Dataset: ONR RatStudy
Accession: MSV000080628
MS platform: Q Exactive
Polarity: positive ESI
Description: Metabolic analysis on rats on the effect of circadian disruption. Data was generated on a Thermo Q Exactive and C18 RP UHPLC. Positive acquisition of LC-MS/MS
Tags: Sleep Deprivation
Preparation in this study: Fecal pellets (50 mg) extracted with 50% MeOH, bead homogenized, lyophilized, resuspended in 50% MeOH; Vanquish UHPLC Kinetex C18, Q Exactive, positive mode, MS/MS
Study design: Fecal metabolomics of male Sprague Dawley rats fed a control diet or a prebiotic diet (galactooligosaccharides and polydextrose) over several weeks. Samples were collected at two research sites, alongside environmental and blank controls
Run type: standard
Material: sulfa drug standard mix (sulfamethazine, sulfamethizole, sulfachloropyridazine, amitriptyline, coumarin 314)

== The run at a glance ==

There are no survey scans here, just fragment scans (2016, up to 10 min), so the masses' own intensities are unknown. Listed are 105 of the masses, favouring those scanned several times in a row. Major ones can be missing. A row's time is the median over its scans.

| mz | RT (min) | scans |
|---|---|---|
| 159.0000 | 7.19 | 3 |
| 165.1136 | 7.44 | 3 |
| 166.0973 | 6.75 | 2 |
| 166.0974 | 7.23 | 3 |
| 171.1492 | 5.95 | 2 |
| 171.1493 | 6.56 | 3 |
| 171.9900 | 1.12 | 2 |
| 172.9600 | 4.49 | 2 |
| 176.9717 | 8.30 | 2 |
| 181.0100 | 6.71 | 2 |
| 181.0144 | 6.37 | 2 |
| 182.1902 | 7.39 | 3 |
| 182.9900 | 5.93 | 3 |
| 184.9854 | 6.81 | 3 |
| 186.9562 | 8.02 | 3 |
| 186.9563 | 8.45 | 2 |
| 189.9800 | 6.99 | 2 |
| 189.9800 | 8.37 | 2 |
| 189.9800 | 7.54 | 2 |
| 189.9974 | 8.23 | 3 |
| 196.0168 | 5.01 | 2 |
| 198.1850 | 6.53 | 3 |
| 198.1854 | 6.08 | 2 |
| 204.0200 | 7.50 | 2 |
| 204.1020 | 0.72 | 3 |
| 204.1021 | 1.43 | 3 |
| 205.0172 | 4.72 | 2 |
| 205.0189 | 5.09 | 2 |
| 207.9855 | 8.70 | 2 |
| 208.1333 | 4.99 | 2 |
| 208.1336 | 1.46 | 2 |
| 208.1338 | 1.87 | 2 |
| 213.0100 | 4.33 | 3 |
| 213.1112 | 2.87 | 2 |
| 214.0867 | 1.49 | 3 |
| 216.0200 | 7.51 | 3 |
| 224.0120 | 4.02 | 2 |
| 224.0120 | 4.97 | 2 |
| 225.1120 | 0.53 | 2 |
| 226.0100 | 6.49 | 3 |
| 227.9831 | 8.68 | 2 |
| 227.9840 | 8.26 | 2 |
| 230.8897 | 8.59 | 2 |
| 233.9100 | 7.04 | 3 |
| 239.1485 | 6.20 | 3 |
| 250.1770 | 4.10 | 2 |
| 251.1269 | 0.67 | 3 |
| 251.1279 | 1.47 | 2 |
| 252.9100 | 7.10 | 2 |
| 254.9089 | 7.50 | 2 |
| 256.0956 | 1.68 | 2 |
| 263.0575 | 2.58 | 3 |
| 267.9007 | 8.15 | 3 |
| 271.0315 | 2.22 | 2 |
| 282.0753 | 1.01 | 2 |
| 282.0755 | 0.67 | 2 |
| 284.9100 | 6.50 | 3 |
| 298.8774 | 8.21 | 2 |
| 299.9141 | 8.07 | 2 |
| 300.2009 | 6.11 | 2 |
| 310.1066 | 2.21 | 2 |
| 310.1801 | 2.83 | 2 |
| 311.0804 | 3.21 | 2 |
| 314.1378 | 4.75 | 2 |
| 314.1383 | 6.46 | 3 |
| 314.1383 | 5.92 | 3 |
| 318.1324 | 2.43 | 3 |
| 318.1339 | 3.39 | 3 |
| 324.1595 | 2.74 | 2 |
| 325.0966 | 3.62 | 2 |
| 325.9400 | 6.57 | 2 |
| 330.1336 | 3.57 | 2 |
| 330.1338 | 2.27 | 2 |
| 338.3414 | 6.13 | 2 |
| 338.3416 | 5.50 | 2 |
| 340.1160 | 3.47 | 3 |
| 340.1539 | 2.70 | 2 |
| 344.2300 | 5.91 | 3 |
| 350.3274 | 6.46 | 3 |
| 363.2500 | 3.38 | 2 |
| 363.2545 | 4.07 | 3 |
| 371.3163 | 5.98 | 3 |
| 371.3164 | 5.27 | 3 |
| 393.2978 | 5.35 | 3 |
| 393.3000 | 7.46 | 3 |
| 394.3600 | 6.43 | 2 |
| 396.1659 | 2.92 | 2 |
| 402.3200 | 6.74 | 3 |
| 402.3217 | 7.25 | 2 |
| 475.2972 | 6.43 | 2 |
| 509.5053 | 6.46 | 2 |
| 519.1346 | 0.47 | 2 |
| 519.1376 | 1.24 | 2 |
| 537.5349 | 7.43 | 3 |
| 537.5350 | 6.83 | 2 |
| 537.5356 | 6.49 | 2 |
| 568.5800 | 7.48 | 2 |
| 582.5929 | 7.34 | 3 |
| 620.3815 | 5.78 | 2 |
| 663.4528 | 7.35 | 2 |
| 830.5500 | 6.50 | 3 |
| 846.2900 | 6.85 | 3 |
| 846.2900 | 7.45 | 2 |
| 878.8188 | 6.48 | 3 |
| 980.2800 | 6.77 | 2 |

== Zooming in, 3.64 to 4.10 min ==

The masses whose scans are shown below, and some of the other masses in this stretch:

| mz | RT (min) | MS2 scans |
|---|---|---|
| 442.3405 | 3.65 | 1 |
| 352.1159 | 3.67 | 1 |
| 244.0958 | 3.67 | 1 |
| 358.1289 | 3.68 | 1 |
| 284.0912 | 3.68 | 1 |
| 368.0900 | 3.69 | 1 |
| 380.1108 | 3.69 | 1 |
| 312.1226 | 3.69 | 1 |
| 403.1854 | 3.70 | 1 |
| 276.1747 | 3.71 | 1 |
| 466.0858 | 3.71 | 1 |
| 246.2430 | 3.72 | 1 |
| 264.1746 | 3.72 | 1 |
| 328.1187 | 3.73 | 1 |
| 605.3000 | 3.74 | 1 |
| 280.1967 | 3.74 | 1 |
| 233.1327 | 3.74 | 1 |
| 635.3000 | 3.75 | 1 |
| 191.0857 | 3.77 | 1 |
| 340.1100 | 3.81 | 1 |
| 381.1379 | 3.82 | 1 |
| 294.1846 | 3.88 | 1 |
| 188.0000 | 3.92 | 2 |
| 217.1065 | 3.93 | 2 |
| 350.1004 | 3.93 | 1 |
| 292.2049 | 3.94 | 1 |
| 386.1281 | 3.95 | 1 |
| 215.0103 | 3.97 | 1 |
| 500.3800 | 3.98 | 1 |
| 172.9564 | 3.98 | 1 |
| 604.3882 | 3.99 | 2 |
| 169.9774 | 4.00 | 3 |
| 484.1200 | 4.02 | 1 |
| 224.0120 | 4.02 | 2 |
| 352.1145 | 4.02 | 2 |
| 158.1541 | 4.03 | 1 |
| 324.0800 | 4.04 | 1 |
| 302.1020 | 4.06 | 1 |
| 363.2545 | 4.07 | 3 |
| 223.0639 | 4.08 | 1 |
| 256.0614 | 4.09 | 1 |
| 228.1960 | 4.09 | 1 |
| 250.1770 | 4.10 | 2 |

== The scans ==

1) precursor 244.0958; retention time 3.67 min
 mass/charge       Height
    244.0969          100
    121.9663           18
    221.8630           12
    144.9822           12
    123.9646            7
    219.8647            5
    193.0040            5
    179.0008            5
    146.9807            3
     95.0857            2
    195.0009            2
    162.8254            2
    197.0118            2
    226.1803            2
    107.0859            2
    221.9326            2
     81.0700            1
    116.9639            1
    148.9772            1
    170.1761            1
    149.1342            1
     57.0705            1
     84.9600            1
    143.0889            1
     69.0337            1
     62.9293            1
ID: Ion formula probably C12H15NNaO3+. Another ion of the same compound would help confirm this.

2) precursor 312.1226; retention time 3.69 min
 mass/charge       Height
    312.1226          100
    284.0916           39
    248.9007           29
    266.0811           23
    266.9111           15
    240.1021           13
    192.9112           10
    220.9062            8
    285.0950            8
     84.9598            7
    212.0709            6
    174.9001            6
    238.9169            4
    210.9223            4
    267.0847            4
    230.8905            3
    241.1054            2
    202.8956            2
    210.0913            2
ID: Composition C18H18NO4+; not identified further.

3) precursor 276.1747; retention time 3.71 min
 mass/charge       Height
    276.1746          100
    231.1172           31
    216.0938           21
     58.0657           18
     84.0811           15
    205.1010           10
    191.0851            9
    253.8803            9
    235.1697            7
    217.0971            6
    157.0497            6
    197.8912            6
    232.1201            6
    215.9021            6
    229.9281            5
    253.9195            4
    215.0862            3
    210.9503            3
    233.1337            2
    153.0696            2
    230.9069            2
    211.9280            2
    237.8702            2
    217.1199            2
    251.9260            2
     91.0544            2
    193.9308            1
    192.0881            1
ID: C20H22N+; most likely C20H21N as [M+H]+. No structure assigned. Class: Dibenzocycloheptenes.
Annotated peaks: 276.1746: C20H22N+ (precursor) | 233.1337: C18H17+ | 231.1172: C18H15+ | 205.1010: C16H13+ | 191.0851: C15H11+ | 153.0696: C12H9+ | 91.0544: C7H7+ | 84.0811: C5H10N+ | 58.0657: C3H8N+
Possible structures for C20H21N [M+H]+ (probability): cyclobenzaprine, CN(C)CCC=C1c2ccccc2C=Cc2ccccc21, p=0.44 | CN(C)CCC=C1C=c2ccccc2=Cc2ccccc21, p=0.06 | not listed, p=0.50

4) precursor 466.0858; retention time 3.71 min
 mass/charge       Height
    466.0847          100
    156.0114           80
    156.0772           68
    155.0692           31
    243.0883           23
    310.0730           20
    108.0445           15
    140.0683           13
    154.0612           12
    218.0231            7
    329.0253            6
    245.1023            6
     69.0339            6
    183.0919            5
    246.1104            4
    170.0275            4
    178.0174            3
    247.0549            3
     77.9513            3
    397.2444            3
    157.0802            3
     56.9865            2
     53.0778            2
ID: Likely COc1cc(NS(=O)(=O)c2ccc(NS(=O)(=O)c3ccc(N)cc3)cc2)nc(OC)n1 (C18H19N5O6S2, [M+H]+). Class: Benzene and substituted derivatives.
Annotated peaks: 466.0847: C18H20N5O6S2+ (precursor) | 170.0275: C7H8NO2S+ | 156.0772: C6H10N3O2+ (piece *Nc1cc(OC)nc(OC)n1) | 156.0114: C6H6NO2S+ (piece *S(=O)(=O)c1ccc(N)cc1) | 154.0612: C6H8N3O2+ (piece *Nc1cc(OC)nc(OC)n1) | 108.0445: C6H6NO+ | 69.0339: C4H5O+
Possible structures for C18H19N5O6S2 [M+H]+ (probability): COc1cc(NS(=O)(=O)c2ccc(NS(=O)(=O)c3ccc(N)cc3)cc2)nc(OC)n1, p=0.74 | not listed, p=0.26

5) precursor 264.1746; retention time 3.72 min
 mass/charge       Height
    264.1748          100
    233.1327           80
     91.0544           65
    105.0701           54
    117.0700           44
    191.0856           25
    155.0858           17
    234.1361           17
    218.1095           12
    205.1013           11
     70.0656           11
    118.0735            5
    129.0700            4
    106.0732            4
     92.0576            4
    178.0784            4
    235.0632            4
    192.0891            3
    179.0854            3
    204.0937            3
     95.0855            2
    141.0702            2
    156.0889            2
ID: Level 2: Nortriptyline | C19H21N | [M+H]+ | CNCCC=C1c2ccccc2CCc2ccccc21.
Annotated peaks: 264.1748: C19H22N+ (precursor) | 233.1327: C18H17+ | 205.1013: C16H13+ (piece *C=C1c2ccccc2CCc2ccccc21) | 191.0856: C15H11+ | 179.0854: C14H11+ | 155.0858: C12H11+ | 141.0702: C11H9+ | 129.0700: C10H9+ | 117.0700: C9H9+ | 105.0701: C8H9+ | 91.0544: C7H7+ benzyl/tropylium | 70.0656: C4H8N+

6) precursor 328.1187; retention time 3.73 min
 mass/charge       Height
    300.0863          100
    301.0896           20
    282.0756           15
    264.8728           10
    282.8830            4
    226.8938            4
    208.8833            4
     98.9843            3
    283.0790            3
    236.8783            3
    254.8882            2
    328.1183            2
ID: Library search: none. Tentative formulas, best first: C18H18NO5+, score 0.37. Mass differences fit C2H4 to 300.0863, C2H6O to 282.0756.

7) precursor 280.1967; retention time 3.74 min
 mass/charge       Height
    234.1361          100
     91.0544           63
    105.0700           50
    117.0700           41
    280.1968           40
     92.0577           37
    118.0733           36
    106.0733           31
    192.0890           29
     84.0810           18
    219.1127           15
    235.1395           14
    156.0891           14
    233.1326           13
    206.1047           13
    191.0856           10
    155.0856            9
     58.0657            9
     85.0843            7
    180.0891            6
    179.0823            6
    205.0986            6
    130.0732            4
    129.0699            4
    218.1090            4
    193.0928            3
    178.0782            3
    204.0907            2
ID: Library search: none. Formula: undetermined. By mass alone: 58.0657 C3H8N+.

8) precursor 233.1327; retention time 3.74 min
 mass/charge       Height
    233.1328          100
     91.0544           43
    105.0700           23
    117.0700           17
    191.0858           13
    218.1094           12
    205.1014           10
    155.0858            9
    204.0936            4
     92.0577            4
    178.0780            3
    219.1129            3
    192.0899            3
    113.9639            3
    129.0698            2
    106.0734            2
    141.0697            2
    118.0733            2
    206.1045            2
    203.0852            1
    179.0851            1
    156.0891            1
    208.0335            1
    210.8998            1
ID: Composition C18H17+; not identified further.
Annotated peaks: 233.1328: C18H17+ (precursor) | 205.1014: C16H13+ | 191.0858: C15H11+ | 155.0858: C12H11+ | 141.0697: C11H9+ | 129.0698: C10H9+ | 117.0700: C9H9+ | 105.0700: C8H9+ | 91.0544: C7H7+
Possible structures (probability): C=CC=C1c2ccccc2CCc2ccccc21 as [M+H]+, p=0.11 | OCCC=C1c2ccccc2CCc2ccccc21 as [M+H-H2O]+, p=0.03 | not listed, p=0.86

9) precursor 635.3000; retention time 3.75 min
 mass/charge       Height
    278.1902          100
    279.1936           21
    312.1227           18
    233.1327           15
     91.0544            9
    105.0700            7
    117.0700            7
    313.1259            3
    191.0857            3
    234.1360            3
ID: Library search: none. Formula: undetermined. By mass alone: 117.0700 C9H9+, 105.0700 C8H9+, 91.0544 C7H7+.

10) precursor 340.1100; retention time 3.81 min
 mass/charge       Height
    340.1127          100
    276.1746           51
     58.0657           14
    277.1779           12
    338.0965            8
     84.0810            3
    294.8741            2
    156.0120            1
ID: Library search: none. Formula: undetermined. By mass alone: 84.0810 C5H10N+, 58.0657 C3H8N+.

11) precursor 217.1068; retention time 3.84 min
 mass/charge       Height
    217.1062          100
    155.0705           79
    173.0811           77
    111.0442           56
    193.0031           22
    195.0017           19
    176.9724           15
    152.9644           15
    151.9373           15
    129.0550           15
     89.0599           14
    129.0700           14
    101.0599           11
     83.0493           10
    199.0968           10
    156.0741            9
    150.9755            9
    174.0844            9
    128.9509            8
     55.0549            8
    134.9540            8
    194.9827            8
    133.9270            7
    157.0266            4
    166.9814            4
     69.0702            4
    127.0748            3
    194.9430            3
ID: Composition C10H17O5+; not identified further.
Annotated peaks: 217.1062: C10H17O5+ (precursor) | 199.0968: C10H15O4+ | 173.0811: C8H13O4+ | 155.0705: C8H11O3+ | 129.0550: C6H9O3+ | 127.0748: C7H11O2+ | 111.0442: C6H7O2+ | 101.0599: C5H9O2+ | 89.0599: C4H9O2+ | 83.0493: C5H7O+ | 69.0702: C5H9+ | 55.0549: C4H7+

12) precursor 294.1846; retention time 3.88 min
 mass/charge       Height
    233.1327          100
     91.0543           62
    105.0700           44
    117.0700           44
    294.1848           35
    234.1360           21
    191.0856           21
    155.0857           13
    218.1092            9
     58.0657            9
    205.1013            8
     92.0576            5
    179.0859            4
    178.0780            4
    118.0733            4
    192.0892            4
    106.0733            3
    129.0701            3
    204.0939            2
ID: Composition C20H24NO+; not identified further. Class: Dibenzocycloheptenes.
Annotated peaks: 294.1848: C20H24NO+ (precursor) | 233.1327: C18H17+ | 205.1013: C16H13+ | 191.0856: C15H11+ | 179.0859: C14H11+ | 155.0857: C12H11+ | 117.0700: C9H9+ | 105.0700: C8H9+ | 91.0543: C7H7+ | 58.0657: C3H8N+

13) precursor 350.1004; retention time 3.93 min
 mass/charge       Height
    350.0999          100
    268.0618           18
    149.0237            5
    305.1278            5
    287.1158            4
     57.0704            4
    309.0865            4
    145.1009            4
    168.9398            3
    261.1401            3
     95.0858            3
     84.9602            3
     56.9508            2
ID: C18H17NNaO5+; most likely C18H17NO5 as [M+Na]+. No structure assigned. Another ion of the same compound would help confirm this.
Annotated peaks: 350.0999: C18H17NNaO5+ (precursor) | 268.0618: C15H10NO4+ | 149.0237: C8H5O3+ | 145.1009: C11H13+ | 95.0858: C7H11+ | 57.0704: C4H9+

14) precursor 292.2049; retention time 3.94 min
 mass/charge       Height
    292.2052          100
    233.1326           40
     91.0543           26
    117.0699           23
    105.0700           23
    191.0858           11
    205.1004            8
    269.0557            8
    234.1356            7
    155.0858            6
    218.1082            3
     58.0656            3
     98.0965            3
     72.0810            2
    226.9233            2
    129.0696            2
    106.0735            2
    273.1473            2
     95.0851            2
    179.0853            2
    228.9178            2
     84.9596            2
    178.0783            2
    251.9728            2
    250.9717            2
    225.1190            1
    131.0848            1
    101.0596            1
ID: Composition C21H26N+; not identified further. Class: Dibenzocycloheptenes.
Annotated peaks: 292.2052: C21H26N+ (precursor) | 233.1326: C18H17+ | 205.1004: C16H13+ | 191.0858: C15H11+ | 179.0853: C14H11+ | 155.0858: C12H11+ | 129.0696: C10H9+ | 117.0699: C9H9+ | 105.0700: C8H9+ | 98.0965: C6H12N+ | 95.0851: C7H11+ | 91.0543: C7H7+ | 72.0810: C4H10N+ | 58.0656: C3H8N+

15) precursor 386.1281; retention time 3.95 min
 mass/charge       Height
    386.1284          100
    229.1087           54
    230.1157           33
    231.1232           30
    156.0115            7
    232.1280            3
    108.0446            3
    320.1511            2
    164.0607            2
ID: C18H20N5O3S+; most likely C18H19N5O3S as [M+H]+. No structure assigned. Class: Benzene and substituted derivatives.
Annotated peaks: 386.1284: C18H20N5O3S+ (precursor) | 231.1232: C12H15N4O+ | 229.1087: C12H13N4O+ | 156.0115: C6H6NO2S+ | 108.0446: C6H6NO+
Possible structures for C18H19N5O3S [M+H]+ (probability): Nc1ccc(S(=O)(=O)Nc2nc3ccccc3nc2N2CCOCC2)cc1, p=0.11 | not listed, p=0.89

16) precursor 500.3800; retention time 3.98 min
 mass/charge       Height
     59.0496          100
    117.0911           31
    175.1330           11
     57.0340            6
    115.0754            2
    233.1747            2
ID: Likely PPG (8), CC(O)COC(C)COC(C)COC(C)COC(C)COC(C)COC(C)COC(C)CO (C24H50O9, [M+NH4]+). Class: Organooxygen compounds.
Annotated peaks: 175.1330: C9H19O3+ | 117.0911: C6H13O2+ | 59.0496: C3H7O+ | 57.0340: C3H5O+
Possible structures for C24H50O9 [M+NH4]+ (probability): PPG (8), CC(O)COC(C)COC(C)COC(C)COC(C)COC(C)COC(C)COC(C)CO, p=0.72 | CC(O)COC(C)COC(C)COC(C)COCC(C)OCC(C)OCC(C)OCC(C)O, p=0.06 | not listed, p=0.22

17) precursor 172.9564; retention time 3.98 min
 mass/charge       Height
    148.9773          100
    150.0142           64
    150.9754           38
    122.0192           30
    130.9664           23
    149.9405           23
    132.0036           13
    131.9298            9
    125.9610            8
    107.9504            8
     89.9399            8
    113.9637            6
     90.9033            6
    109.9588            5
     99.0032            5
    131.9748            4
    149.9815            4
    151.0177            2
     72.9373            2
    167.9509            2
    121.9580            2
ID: Reads as inorganic or metal-containing ion.

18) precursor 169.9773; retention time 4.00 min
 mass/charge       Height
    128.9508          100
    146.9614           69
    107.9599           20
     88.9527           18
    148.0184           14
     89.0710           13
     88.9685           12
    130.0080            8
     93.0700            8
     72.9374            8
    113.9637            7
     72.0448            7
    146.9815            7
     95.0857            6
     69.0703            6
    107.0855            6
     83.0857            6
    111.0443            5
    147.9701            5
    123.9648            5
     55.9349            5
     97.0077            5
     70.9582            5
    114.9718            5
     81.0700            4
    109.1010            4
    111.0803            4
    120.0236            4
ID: Reads as metal adduct ion.

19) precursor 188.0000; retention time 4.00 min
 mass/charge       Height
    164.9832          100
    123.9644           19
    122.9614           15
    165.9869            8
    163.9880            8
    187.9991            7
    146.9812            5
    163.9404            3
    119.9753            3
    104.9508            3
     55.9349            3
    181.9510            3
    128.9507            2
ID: Reads as inorganic or metal-containing ion.

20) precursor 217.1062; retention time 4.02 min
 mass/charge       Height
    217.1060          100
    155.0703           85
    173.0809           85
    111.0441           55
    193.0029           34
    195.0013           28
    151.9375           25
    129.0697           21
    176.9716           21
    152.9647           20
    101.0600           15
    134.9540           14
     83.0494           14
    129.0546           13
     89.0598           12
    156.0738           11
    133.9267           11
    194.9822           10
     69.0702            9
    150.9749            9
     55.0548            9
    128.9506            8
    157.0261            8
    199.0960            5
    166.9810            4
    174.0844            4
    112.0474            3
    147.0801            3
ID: Composition C10H17O5+; not identified further.
Annotated peaks: 217.1060: C10H17O5+ (precursor) | 199.0960: C10H15O4+ | 173.0809: C8H13O4+ | 155.0703: C8H11O3+ | 129.0546: C6H9O3+ | 111.0441: C6H7O2+ | 101.0600: C5H9O2+ | 89.0598: C4H9O2+ | 83.0494: C5H7O+ | 69.0702: C5H9+ | 55.0548: C4H7+

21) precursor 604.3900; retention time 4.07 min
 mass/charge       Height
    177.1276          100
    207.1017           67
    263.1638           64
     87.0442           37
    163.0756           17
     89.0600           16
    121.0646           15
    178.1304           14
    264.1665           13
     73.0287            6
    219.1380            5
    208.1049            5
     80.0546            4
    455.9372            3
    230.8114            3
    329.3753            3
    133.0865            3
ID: Likely Cc1cc(CCC(=O)OCCOCCOCCOC(=O)CCc2cc(C)c(O)c(C(C)(C)C)c2)cc(C(C)(C)C)c1O (C34H50O8, [M+NH4]+).
Annotated peaks: 263.1638: C16H23O3+ (piece *CCOC(=O)CCc1cc(C)c(O)c(C(C)(C)C)c1) | 219.1380: C14H19O2+ (piece *C(=O)CCc1cc(C)c(O)c(C(C)(C)C)c1) | 207.1017: C12H15O3+ | 177.1276: C12H17O+ (piece *Cc1cc(C)c(O)c(C(C)(C)C)c1) | 163.0756: C10H11O2+ | 121.0646: C8H9O+ | 87.0442: C4H7O2+ | 73.0287: C3H5O2+
Possible structures for C34H50O8 [M+NH4]+ (probability): Cc1cc(CCC(=O)OCCOCCOCCOC(=O)CCc2cc(C)c(O)c(C(C)(C)C)c2)cc(C(C)(C)C)c1O, p=0.85 | not listed, p=0.15

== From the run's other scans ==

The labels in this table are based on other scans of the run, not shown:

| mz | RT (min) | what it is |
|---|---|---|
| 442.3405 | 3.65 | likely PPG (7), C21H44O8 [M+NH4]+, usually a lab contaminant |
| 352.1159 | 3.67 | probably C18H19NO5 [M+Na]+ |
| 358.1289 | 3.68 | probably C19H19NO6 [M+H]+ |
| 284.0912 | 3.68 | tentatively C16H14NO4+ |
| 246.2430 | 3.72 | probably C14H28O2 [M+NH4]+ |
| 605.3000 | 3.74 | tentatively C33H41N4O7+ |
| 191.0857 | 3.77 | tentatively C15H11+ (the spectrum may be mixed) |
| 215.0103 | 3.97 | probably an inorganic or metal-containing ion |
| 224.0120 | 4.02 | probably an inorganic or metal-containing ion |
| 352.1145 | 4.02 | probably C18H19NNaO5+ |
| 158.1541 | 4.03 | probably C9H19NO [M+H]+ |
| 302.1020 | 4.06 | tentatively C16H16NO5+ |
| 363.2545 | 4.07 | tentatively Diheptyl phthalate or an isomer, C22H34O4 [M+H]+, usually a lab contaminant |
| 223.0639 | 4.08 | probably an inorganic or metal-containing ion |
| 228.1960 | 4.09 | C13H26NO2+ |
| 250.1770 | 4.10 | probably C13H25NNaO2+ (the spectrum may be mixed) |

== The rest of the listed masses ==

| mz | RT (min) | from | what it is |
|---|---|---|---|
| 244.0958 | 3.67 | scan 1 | tentatively C12H15NNaO3+ |
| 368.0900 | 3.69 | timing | probably [M+K]+ of the molecule that gives 352.1159 (C18H19NO5) |
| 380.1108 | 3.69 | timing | probably [M+Na]+ of the molecule that gives 358.1289 (C19H19NO6) |
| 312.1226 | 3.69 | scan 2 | probably C18H18NO4+ |
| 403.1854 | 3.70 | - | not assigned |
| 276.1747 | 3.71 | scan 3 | probably C20H21N [M+H]+ |
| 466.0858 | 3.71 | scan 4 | likely COc1cc(NS(=O)(=O)c2ccc(NS(=O)(=O)c3ccc(N)cc3)cc2)nc(OC)n1, C18H19N5O6S2 [M+H]+, often an added standard |
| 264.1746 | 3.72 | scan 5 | putatively Nortriptyline, C19H21N [M+H]+ |
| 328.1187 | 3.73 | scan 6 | not assigned |
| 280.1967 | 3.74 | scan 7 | not assigned |
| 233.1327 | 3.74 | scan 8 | C18H17+ |
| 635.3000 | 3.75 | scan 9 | not assigned |
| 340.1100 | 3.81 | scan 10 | not assigned |
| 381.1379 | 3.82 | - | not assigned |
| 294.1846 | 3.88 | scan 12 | C20H24NO+ |
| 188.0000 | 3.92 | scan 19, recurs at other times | probably an inorganic or metal-containing ion (perhaps background, or a peak's tail) |
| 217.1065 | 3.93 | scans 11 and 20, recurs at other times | C10H17O5+ (perhaps background, or a peak's tail) |
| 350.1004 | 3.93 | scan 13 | probably C18H17NO5 [M+Na]+ |
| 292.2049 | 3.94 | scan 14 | C21H26N+ |
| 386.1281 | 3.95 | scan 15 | probably C18H19N5O3S [M+H]+ |
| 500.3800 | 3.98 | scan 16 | likely PPG (8), C24H50O9 [M+NH4]+, usually a lab contaminant |
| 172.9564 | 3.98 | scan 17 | probably an inorganic or metal-containing ion |
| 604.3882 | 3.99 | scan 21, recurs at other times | likely Cc1cc(CCC(=O)OCCOCCOCCOC(=O)CCc2cc(C)c(O)c(C(C)(C)C)c2)cc(C(C)(C)C)c1O, C34H50O8 [M+NH4]+, usually a lab contaminant (perhaps background, or a peak's tail) |
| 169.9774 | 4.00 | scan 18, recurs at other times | probably a metal adduct ion (perhaps background, or a peak's tail) |
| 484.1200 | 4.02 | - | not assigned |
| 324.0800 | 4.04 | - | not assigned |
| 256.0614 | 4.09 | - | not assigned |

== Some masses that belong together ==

- At 3.67 min, 2 masses probably come from one molecule, C18H19NO5: 352.1159 [M+Na]+ and 368.0900 [M+K]+.
- At 3.68 min, 2 masses probably come from one molecule, C19H19NO6: 358.1289 [M+H]+ and 380.1108 [M+Na]+.